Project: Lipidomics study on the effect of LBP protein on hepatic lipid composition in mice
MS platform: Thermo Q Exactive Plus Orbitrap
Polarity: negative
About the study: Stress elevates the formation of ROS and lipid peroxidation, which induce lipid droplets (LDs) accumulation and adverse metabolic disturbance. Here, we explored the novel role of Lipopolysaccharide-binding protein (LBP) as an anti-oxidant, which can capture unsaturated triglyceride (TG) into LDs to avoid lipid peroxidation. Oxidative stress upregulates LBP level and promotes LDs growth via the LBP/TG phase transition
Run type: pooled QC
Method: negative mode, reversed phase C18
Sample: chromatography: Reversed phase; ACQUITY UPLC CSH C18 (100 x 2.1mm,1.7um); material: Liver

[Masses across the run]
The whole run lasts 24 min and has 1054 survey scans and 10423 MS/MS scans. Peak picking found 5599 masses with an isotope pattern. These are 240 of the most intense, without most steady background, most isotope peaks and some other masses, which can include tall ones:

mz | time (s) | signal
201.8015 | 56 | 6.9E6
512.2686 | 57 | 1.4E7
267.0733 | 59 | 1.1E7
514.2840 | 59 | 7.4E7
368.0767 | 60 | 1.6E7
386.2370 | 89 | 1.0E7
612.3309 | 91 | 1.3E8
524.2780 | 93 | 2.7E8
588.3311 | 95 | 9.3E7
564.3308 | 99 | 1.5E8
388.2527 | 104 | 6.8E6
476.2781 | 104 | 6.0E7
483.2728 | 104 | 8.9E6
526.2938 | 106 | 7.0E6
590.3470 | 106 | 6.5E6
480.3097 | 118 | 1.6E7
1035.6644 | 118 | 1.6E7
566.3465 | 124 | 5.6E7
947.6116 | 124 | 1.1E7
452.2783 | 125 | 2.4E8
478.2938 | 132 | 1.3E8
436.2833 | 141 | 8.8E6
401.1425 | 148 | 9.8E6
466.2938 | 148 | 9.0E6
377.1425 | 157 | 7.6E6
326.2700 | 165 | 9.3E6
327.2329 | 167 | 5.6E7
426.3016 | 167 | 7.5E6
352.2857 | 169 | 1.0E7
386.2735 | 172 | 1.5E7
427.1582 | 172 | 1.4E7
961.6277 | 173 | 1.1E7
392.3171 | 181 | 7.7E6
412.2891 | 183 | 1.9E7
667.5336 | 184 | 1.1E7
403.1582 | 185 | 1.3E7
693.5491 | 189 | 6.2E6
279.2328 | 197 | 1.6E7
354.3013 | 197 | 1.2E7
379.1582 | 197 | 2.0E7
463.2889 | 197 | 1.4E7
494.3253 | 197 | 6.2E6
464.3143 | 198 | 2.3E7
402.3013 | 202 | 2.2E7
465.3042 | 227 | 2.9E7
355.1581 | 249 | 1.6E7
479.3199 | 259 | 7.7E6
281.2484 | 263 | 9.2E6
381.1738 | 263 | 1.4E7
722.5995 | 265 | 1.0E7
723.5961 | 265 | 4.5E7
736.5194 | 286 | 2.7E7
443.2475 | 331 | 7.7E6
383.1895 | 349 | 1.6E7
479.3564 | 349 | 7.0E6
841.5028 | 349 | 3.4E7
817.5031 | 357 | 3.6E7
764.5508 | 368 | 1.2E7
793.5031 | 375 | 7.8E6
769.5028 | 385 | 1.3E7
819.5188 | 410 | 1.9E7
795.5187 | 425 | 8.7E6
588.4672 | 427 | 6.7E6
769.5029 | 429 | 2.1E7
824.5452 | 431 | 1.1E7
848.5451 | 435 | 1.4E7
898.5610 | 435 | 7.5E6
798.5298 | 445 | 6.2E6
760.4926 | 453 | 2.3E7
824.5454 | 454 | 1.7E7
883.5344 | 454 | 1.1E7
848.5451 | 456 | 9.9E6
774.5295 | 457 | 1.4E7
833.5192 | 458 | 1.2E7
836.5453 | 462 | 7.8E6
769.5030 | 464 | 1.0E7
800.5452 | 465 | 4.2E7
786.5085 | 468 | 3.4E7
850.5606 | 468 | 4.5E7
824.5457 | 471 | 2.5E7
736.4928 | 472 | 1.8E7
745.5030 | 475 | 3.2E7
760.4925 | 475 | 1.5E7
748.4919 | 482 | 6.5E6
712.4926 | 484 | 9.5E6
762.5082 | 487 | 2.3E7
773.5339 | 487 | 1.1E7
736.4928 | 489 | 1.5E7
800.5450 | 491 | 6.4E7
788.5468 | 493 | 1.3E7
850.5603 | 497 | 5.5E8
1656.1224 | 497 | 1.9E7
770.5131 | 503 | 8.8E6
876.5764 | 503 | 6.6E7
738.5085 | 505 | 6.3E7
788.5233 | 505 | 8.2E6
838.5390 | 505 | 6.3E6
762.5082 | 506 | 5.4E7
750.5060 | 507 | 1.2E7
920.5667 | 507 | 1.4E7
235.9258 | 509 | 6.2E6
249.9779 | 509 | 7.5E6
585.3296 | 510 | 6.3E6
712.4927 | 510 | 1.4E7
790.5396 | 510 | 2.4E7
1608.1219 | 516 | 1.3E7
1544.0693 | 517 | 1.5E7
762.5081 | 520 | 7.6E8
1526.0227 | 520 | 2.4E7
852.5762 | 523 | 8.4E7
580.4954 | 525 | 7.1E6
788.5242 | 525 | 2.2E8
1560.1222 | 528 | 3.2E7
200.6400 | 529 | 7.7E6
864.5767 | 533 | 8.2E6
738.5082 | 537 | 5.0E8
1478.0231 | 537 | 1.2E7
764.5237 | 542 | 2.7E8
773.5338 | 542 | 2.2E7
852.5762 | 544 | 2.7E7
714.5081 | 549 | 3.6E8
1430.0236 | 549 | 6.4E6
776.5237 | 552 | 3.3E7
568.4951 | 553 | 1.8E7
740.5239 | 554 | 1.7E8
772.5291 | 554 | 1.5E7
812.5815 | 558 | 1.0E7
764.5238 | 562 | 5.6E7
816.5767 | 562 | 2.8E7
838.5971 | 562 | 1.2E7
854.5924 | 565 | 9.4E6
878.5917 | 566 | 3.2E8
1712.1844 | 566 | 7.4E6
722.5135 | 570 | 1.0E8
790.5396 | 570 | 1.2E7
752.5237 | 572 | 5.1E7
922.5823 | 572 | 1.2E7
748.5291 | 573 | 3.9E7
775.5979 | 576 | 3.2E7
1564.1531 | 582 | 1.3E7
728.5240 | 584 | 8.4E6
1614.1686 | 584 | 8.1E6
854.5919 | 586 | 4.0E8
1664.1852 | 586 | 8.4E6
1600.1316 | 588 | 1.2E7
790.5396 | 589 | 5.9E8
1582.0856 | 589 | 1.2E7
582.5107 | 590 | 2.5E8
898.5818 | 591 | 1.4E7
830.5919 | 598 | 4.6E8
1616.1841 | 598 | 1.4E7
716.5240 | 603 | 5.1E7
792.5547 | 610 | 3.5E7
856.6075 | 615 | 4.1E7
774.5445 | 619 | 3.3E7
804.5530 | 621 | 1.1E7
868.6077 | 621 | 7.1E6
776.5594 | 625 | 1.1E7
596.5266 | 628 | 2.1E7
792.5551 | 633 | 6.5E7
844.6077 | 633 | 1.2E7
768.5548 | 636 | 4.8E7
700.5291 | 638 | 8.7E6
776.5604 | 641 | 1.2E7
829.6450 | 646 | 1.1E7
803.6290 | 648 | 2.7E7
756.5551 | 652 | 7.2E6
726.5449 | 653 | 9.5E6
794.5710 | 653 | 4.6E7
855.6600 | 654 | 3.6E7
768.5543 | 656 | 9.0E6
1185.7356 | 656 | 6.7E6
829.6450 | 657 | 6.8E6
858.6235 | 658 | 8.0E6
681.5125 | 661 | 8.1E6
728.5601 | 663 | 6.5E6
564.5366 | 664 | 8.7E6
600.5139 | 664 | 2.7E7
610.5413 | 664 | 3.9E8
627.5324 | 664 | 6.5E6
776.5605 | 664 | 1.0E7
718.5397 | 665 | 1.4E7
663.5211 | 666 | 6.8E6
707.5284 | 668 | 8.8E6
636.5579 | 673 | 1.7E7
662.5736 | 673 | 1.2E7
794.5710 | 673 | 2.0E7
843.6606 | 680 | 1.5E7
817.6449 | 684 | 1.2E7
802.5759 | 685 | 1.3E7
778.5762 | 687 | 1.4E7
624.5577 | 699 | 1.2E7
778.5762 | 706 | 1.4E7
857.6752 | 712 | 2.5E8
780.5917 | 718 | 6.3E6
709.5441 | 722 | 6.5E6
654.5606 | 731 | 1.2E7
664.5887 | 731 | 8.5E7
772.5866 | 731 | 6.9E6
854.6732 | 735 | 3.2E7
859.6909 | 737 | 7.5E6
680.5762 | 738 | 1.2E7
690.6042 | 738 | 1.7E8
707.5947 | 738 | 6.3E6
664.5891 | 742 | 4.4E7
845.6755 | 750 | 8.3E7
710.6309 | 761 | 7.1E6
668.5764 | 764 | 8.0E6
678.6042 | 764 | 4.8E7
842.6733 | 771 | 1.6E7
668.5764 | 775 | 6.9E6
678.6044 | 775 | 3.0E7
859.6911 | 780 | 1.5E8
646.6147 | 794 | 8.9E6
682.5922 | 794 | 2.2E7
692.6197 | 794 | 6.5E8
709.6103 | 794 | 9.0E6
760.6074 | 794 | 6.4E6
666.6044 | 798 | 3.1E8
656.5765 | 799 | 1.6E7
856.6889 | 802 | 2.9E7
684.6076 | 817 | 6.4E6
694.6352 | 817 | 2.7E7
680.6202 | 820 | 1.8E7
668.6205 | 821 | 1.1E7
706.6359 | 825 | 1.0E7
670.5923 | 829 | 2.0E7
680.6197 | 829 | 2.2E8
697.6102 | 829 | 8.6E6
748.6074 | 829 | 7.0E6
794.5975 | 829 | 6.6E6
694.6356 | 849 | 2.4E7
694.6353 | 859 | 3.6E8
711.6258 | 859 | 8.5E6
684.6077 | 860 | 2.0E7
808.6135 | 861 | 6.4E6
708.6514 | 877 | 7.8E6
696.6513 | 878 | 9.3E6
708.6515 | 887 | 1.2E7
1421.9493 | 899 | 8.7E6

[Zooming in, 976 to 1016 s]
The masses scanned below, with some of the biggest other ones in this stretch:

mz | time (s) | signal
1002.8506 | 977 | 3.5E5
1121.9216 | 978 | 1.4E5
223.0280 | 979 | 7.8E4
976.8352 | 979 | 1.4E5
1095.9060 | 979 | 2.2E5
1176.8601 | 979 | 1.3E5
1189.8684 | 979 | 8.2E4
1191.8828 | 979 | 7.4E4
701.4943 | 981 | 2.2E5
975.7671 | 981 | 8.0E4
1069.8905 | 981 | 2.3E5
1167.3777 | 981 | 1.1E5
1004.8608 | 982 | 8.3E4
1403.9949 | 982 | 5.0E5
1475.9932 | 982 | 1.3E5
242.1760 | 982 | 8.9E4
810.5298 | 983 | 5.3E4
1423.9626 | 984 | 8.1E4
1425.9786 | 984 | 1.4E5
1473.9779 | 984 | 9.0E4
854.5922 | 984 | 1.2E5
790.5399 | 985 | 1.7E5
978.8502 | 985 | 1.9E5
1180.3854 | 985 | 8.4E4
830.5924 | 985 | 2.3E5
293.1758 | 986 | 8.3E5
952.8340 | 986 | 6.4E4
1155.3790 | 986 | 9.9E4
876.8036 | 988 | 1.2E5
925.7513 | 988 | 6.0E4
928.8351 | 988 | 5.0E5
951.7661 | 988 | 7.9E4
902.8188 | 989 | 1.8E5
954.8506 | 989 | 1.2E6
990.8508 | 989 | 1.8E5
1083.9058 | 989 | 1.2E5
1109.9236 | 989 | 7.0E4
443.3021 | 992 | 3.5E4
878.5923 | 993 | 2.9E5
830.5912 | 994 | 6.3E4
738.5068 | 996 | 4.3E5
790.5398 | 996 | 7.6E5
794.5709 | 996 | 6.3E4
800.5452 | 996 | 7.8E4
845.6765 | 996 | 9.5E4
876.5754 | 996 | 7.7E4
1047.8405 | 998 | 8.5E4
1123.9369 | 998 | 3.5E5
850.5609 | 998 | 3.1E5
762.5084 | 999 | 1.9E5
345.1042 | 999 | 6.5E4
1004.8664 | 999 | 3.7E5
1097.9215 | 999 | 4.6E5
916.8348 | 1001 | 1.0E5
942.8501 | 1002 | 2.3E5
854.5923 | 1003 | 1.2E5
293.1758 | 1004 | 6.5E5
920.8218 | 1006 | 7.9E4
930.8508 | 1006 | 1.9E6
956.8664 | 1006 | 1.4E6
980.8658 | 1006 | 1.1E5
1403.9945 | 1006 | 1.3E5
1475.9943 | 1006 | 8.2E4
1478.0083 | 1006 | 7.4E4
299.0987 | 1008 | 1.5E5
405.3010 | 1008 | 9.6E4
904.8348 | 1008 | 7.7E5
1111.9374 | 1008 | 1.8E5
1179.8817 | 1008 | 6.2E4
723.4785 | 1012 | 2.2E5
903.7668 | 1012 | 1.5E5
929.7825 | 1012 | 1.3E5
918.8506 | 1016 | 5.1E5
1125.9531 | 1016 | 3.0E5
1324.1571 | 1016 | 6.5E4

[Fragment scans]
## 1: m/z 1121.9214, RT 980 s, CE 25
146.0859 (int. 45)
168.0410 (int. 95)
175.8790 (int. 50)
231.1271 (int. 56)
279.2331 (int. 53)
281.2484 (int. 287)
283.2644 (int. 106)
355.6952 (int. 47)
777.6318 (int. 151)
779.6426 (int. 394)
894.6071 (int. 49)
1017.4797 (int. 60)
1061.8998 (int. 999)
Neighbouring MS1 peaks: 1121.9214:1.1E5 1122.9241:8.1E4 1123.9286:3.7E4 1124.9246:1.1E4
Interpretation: Precursor loses C2H4O2 to 1061.8998.

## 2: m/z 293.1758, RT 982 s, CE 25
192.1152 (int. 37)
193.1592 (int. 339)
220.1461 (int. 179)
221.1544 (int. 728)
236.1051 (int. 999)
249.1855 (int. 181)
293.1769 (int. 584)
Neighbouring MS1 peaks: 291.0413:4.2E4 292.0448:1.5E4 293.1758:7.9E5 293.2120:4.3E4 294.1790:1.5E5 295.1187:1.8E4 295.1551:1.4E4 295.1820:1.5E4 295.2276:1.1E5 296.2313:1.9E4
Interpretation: Fragment formulas: 249.1855 C16H25O2-, 221.1544 C14H21O2-, 193.1592 C13H21O-. The ion is best explained as C17H25O4-.

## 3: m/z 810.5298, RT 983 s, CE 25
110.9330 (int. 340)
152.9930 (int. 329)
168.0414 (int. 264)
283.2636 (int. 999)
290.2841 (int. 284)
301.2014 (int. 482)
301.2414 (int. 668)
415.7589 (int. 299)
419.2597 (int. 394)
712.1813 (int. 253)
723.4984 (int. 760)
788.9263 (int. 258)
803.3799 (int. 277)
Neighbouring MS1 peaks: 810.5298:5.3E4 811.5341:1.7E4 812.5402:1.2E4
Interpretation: Fragments: 419.2597 C28H35O3-, 301.2014 C16H29O5-, 283.2636 C18H35O2-. Ion formula C44H77NO10P-; adduct and structure open.

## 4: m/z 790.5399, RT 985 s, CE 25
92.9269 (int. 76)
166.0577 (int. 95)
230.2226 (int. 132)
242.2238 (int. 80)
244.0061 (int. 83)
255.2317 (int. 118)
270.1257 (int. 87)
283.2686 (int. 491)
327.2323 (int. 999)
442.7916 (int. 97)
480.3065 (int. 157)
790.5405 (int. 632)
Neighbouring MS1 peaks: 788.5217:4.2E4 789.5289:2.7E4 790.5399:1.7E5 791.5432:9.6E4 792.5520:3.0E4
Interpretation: Ion C45H77NO8P-, likely [M-H]- of C45H78NO8P; structure open. (p = 0.95) Likely class: Glycerophospholipids.

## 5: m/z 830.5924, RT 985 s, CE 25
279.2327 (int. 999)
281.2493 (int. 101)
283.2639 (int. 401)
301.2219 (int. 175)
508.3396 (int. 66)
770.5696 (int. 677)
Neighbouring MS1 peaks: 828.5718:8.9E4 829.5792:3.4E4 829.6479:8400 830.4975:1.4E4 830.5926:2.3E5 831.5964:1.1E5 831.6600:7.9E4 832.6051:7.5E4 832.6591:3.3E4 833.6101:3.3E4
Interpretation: Peaks explained: 770.5696 C43H81NO8P-, 508.3396 C25H51NO7P-, 283.2639 C18H35O2-, 281.2493 C18H33O2-, 279.2327 C18H31O2-. Level 3: PC 18:0_18:2 | C44H84NO8P | [M+HCOO]-.

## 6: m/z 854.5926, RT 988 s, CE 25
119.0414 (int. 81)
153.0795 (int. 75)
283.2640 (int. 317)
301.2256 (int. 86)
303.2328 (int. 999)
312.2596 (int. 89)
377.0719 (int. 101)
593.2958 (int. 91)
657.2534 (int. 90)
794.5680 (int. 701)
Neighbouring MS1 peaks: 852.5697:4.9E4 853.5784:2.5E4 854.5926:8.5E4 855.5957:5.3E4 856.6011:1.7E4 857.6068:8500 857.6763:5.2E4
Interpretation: Fragments: 794.5680 C45H81NO8P-, 303.2328 C20H31O2-. [M+HCOO]- of PC 18:0_20:4, C46H84NO8P (rule-based lipid annotation). Chain lengths come from the fragments; sn-positions and double-bond positions are open.

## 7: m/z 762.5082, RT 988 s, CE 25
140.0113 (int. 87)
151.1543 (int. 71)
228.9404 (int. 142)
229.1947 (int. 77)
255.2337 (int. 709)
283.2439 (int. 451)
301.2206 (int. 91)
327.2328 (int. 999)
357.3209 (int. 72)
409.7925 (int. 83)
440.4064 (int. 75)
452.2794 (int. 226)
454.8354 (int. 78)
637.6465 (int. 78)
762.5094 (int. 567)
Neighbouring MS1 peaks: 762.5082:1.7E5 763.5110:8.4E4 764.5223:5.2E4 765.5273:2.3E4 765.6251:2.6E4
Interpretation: Peaks explained: 327.2328 C22H31O2-, 283.2439 C21H31-, 255.2337 C16H31O2-. PE 16:0_22:6, C43H74NO8P, [M-H]-; phosphatidylethanolamine by its class-specific fragments.

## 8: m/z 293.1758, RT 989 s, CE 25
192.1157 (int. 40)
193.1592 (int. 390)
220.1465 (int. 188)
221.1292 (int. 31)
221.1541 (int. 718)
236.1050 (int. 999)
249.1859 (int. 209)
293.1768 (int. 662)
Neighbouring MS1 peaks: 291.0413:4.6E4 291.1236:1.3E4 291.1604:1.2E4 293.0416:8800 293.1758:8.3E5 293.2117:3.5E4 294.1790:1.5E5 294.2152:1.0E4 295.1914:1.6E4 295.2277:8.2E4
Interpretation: Fragments: 249.1859 C16H25O2-, 221.1541 C14H21O2-, 193.1592 C13H21O-. Formula only (level 4): ion C17H25O4-; adduct uncertain.

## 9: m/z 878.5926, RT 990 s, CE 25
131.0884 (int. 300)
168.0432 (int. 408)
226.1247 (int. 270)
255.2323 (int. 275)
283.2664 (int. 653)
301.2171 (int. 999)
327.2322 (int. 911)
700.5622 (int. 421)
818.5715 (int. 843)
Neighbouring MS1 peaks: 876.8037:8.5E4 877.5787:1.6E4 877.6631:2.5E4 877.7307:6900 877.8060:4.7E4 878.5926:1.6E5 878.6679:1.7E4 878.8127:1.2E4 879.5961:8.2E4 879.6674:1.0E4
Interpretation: Fragment formulas: 327.2322 C22H31O2-, 301.2171 C20H29O2-. Ion C49H85NO10P-, likely [M+HCOO]- of C48H84NO8P; structure open. (p = 0.92) Likely class: Glycerophospholipids.

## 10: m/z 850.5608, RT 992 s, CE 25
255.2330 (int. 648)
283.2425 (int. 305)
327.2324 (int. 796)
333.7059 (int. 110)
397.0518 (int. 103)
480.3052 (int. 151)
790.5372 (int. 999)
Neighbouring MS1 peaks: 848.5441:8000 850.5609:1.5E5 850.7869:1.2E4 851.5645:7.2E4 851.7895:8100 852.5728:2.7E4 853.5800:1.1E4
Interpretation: Fragments: 790.5372 C45H77NO8P-, 327.2324 C22H31O2-, 255.2330 C16H31O2-. Lipid: PC 16:0_22:6 (C46H80NO8P, [M+HCOO]-).

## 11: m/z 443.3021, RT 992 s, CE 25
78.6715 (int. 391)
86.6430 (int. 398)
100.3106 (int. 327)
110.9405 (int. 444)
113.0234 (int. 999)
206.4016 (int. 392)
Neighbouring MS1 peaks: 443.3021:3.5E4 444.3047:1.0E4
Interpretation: Tentative composition C24H43O7-. Some main peaks are unassigned, so the spectrum may be mixed.

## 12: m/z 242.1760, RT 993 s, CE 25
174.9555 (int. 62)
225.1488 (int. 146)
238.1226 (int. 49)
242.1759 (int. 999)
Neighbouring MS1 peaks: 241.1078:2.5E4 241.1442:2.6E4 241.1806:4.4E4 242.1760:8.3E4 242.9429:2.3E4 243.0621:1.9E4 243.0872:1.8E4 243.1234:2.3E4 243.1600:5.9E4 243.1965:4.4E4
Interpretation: Ion formula C13H24NO3-; adduct and structure open. (p = 0.91)

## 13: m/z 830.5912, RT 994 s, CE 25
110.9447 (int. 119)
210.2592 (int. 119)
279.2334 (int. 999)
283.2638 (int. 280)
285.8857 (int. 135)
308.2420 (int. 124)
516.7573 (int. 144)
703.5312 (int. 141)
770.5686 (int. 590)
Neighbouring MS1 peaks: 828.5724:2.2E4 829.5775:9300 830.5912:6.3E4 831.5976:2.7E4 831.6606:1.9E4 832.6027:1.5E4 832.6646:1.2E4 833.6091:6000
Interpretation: Peaks explained: 770.5686 C43H81NO8P-, 279.2334 C18H31O2-. [M+HCOO]- of PC 18:0_18:2, C44H84NO8P (rule-based lipid annotation). Chain lengths come from the fragments; sn-positions and double-bond positions are open.

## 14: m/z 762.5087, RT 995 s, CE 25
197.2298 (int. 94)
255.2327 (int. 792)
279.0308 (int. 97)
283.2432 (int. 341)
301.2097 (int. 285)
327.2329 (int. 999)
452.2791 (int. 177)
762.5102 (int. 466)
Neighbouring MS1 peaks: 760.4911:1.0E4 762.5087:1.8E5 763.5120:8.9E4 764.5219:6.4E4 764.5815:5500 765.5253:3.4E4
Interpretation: Fragments: 327.2329 C22H31O2-, 255.2327 C16H31O2-. Ion C43H73NO8P-, likely [M-H]- of C43H74NO8P; structure open. (p = 1.00) Likely class: Glycerophospholipids.

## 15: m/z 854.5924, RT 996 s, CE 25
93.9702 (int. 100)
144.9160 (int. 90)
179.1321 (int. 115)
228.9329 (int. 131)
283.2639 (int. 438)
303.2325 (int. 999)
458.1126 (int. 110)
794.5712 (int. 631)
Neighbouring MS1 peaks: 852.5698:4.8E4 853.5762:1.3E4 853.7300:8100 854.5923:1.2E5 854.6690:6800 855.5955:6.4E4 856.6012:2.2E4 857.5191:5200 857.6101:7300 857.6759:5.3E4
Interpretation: Assigned ions: 794.5712 C45H81NO8P-, 303.2325 C20H31O2-, 283.2639 C18H35O2-. PC 18:0_20:4, C46H84NO8P, [M+HCOO]-; phosphatidylcholine by its class-specific fragments.

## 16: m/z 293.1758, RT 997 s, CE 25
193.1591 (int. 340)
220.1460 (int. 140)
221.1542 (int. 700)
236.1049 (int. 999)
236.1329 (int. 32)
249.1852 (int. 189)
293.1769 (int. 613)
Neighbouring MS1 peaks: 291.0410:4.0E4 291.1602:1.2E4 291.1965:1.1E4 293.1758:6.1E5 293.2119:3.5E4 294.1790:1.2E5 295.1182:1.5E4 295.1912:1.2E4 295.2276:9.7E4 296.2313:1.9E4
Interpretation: Peaks explained: 249.1852 C16H25O2-, 221.1542 C14H21O2-, 193.1591 C13H21O-. Formula only (level 4): ion C17H25O4-; adduct uncertain.

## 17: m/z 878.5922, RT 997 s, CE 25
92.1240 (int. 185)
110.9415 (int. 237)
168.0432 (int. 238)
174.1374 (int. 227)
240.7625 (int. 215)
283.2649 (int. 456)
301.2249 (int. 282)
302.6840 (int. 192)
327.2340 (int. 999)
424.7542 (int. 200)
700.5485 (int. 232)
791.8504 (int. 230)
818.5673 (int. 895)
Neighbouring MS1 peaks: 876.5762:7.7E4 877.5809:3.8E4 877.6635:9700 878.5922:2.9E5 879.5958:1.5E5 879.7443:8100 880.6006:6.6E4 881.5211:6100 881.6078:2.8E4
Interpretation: Fragments: 283.2649 C18H35O2-, 168.0432 C4H11NO4P-. The fragments point to phosphatidylcholine: PC 18:0_22:6, C48H84NO8P, [M+HCOO]-. Chain lengths come from the fragments; sn-positions and double-bond positions are open.

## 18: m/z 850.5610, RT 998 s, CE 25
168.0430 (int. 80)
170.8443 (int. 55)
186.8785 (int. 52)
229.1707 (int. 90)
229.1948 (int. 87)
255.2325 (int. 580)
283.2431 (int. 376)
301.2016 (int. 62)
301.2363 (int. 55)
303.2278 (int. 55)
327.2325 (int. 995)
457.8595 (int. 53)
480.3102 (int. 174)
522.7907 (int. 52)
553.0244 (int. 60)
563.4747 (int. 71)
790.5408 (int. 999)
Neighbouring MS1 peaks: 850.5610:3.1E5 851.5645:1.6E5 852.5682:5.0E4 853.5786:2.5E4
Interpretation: Level 3: PC 16:0_22:6 | C46H80NO8P | [M+HCOO]-. Chain lengths come from the fragments; sn-positions and double-bond positions are open.

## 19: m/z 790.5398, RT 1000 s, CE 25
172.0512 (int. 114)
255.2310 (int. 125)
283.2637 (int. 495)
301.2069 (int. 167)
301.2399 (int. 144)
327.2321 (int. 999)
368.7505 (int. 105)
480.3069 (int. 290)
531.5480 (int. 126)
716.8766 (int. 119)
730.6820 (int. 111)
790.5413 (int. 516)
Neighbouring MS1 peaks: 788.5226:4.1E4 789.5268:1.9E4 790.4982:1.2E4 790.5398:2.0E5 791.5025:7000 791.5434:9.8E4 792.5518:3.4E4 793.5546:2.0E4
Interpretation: Fragment formulas: 327.2321 C22H31O2-, 283.2637 C18H35O2-. Ion C45H77NO8P-, likely [M-H]- of C45H78NO8P; structure open. (p = 0.97) Likely class: Glycerophospholipids.

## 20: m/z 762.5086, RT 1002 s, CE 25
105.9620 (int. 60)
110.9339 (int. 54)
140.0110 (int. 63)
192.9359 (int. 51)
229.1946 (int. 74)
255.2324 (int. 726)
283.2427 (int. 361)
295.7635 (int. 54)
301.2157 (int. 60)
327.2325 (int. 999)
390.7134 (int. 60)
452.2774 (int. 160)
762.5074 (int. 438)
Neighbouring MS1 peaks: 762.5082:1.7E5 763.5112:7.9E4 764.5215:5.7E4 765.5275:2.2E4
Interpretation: Assigned product ions: 327.2325 C22H31O2-, 255.2324 C16H31O2-. Fragments are those of a phosphatidylethanolamine. Mass fits PE 16:0_22:6, C43H74NO8P, as [M-H]-.

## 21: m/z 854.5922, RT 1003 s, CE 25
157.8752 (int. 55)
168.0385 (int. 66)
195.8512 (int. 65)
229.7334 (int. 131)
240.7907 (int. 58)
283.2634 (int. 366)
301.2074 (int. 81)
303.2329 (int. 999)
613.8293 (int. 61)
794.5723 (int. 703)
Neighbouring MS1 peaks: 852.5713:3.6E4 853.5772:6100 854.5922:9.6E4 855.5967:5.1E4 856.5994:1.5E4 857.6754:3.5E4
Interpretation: Fragment formulas: 303.2329 C20H31O2-, 283.2634 C18H35O2-. Fragments are those of a phosphatidylcholine. Mass fits PC 18:0_20:4, C46H84NO8P, as [M+HCOO]-. Double-bond positions are not determined.

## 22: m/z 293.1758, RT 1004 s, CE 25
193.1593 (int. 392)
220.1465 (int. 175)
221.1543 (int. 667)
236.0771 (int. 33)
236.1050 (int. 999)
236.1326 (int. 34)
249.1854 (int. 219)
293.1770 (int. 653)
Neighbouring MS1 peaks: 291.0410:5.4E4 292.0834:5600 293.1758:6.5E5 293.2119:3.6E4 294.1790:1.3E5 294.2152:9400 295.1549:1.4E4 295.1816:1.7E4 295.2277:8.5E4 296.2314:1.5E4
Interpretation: Fragments: 221.1543 C14H21O2-, 193.1593 C13H21O-. Level 4: C17H25O4-.

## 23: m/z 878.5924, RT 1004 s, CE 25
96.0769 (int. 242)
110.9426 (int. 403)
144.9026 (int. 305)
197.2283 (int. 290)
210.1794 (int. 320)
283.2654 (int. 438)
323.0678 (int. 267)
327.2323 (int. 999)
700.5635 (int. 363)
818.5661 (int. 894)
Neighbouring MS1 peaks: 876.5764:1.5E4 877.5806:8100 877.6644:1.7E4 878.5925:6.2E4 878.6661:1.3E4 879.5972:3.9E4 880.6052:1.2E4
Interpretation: Peaks explained: 700.5635 C40H79NO6P-, 327.2323 C22H31O2-, 323.0678 C15H16O6P-. Fragments are those of a phosphatidylcholine. Mass fits PC 18:0_22:6, C48H84NO8P, as [M+HCOO]-. Double-bond positions are not determined.

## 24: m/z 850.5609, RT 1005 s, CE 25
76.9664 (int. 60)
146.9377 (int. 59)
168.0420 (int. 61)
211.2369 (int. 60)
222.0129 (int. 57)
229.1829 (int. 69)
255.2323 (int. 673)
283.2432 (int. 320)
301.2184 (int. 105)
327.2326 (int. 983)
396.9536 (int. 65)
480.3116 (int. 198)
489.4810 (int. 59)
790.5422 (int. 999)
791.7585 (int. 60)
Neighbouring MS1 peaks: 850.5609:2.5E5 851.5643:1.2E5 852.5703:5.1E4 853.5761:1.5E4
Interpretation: Fragment formulas: 480.3116 C30H42NO4-, 327.2326 C22H31O2-, 283.2432 C21H31-, 255.2323 C16H31O2-. phosphatidylcholine; PC 16:0_22:6; C46H80NO8P; [M+HCOO]-. Double-bond positions are not determined.

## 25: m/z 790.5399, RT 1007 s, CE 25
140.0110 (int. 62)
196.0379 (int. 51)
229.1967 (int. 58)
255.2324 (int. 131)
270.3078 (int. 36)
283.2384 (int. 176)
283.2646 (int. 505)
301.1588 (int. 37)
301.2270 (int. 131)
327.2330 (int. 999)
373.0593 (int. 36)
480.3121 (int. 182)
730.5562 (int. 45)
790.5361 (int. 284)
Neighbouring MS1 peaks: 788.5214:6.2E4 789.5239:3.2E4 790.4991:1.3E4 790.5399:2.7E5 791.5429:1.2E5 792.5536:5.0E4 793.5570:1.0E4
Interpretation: Fragment formulas: 480.3121 C30H42NO4-, 327.2330 C22H31O2-, 283.2646 C18H35O2-, 255.2324 C16H31O2-. phosphatidylethanolamine; PE 18:0_22:6; C45H78NO8P; [M-H]-. Double-bond positions are not determined.

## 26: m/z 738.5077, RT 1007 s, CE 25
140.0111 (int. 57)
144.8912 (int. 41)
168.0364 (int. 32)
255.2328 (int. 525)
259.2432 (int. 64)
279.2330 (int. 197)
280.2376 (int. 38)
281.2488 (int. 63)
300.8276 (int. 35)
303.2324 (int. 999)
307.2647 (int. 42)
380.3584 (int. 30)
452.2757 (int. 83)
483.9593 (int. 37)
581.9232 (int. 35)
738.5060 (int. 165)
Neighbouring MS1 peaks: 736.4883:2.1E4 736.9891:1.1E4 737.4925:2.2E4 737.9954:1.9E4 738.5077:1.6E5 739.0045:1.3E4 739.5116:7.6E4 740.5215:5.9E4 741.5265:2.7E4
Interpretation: Assigned ions: 303.2324 C20H31O2-, 279.2330 C18H31O2-, 255.2328 C16H31O2-. Lipid: PE 36:4 (C41H74NO8P, [M-H]-). Sum composition; the individual chains are not resolved.

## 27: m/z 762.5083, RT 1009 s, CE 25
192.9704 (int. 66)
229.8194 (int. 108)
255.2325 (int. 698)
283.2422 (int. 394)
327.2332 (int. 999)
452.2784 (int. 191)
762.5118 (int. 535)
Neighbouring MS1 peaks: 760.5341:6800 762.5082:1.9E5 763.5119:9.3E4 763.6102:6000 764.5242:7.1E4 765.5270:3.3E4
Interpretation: Assigned ions: 327.2332 C22H31O2-, 283.2422 C21H31-, 255.2325 C16H31O2-. Ion C43H73NO8P-, likely [M-H]- of C43H74NO8P; structure open. (p = 1.00) Likely class: Glycerophospholipids.

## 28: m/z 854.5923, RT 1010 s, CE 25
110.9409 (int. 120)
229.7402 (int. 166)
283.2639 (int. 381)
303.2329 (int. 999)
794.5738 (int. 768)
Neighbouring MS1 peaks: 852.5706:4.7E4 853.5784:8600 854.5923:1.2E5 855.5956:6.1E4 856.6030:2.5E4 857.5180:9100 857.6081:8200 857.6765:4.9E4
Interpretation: Assigned product ions: 303.2329 C20H31O2-, 283.2639 C18H35O2-. Level 3: PC 18:0_20:4 | C46H84NO8P | [M+HCOO]-.

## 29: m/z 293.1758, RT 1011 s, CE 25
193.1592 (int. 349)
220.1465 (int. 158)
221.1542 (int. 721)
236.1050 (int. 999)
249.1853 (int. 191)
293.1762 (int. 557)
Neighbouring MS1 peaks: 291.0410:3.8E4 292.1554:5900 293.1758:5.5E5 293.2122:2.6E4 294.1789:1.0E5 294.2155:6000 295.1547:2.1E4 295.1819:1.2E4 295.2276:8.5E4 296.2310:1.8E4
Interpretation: Fragment formulas: 221.1542 C14H21O2-, 193.1592 C13H21O-. Level 4: C17H25O4-.

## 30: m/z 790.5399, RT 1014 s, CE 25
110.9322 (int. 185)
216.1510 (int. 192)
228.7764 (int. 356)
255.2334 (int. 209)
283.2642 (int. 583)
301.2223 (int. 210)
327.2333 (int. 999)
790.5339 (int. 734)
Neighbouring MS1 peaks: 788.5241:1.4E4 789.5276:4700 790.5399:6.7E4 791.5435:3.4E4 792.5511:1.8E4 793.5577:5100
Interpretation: Fragments: 327.2333 C22H31O2-, 283.2642 C18H35O2-, 255.2334 C16H31O2-. Ion C45H77NO8P-, likely [M-H]- of C45H78NO8P; structure open. (p = 0.96) Likely class: Glycerophospholipids.

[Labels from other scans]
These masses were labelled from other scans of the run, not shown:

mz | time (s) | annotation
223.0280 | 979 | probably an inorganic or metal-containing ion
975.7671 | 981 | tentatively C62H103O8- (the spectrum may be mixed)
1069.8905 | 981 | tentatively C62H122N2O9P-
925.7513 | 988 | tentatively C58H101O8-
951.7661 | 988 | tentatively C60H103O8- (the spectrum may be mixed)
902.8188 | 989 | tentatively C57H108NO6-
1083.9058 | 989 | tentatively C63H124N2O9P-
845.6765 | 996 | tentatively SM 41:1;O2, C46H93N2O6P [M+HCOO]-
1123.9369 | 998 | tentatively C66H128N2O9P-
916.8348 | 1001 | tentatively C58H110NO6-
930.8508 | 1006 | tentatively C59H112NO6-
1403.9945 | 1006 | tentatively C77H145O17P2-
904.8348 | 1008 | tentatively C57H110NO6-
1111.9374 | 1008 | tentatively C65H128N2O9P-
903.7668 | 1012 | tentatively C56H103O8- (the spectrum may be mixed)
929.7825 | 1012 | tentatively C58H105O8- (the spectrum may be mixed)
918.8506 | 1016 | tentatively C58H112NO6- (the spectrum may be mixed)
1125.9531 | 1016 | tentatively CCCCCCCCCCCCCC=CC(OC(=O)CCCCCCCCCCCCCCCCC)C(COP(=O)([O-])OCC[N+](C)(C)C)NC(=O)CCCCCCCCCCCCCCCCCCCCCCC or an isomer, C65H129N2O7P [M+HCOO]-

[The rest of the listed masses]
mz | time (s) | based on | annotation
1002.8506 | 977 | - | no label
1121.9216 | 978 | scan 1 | no label
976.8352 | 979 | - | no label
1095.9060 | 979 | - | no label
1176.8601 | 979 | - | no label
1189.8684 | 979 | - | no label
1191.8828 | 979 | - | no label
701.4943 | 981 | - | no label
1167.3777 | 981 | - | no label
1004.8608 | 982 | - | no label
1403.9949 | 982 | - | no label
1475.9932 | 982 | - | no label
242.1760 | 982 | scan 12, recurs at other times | C13H24NO3- (perhaps background, or a peak's tail)
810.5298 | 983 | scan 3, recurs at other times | probably C44H77NO10P- (perhaps background, or a peak's tail)
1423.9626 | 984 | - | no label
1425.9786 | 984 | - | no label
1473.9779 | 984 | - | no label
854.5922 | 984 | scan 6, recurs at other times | PC 18:0_20:4, C46H84NO8P [M+HCOO]- (perhaps background, or a peak's tail)
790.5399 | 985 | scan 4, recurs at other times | probably C45H78NO8P [M-H]- (perhaps background, or a peak's tail)
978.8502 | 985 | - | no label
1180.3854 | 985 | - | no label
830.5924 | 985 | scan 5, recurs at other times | PC 18:0_18:2, C44H84NO8P [M+HCOO]- (perhaps background, or a peak's tail)
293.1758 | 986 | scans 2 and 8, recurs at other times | C17H25O4- (perhaps background, or a peak's tail)
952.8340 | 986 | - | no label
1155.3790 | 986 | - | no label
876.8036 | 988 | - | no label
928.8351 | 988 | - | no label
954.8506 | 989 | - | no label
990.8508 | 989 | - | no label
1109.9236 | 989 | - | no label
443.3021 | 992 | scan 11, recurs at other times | tentatively C24H43O7- (the spectrum may be mixed) (perhaps background, or a peak's tail)
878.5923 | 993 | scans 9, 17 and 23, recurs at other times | PC 18:0_22:6, C48H84NO8P [M+HCOO]- (perhaps background, or a peak's tail)
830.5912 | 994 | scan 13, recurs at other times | PC 18:0_18:2, C44H84NO8P [M+HCOO]- (perhaps background, or a peak's tail)
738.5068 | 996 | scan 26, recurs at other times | PE 36:4, C41H74NO8P [M-H]- (perhaps background, or a peak's tail)
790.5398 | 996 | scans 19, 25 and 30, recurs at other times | PE 18:0_22:6, C45H78NO8P [M-H]- (perhaps background, or a peak's tail)
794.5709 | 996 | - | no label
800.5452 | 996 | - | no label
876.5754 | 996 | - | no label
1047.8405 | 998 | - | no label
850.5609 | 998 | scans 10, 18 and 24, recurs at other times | PC 16:0_22:6, C46H80NO8P [M+HCOO]- (perhaps background, or a peak's tail)
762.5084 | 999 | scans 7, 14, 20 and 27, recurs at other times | PE 16:0_22:6, C43H74NO8P [M-H]- (perhaps background, or a peak's tail)
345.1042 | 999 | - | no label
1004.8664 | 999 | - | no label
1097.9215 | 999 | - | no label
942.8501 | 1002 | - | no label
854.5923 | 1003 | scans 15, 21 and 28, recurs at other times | PC 18:0_20:4, C46H84NO8P [M+HCOO]- (perhaps background, or a peak's tail)
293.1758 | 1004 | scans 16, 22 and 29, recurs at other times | C17H25O4- (perhaps background, or a peak's tail)
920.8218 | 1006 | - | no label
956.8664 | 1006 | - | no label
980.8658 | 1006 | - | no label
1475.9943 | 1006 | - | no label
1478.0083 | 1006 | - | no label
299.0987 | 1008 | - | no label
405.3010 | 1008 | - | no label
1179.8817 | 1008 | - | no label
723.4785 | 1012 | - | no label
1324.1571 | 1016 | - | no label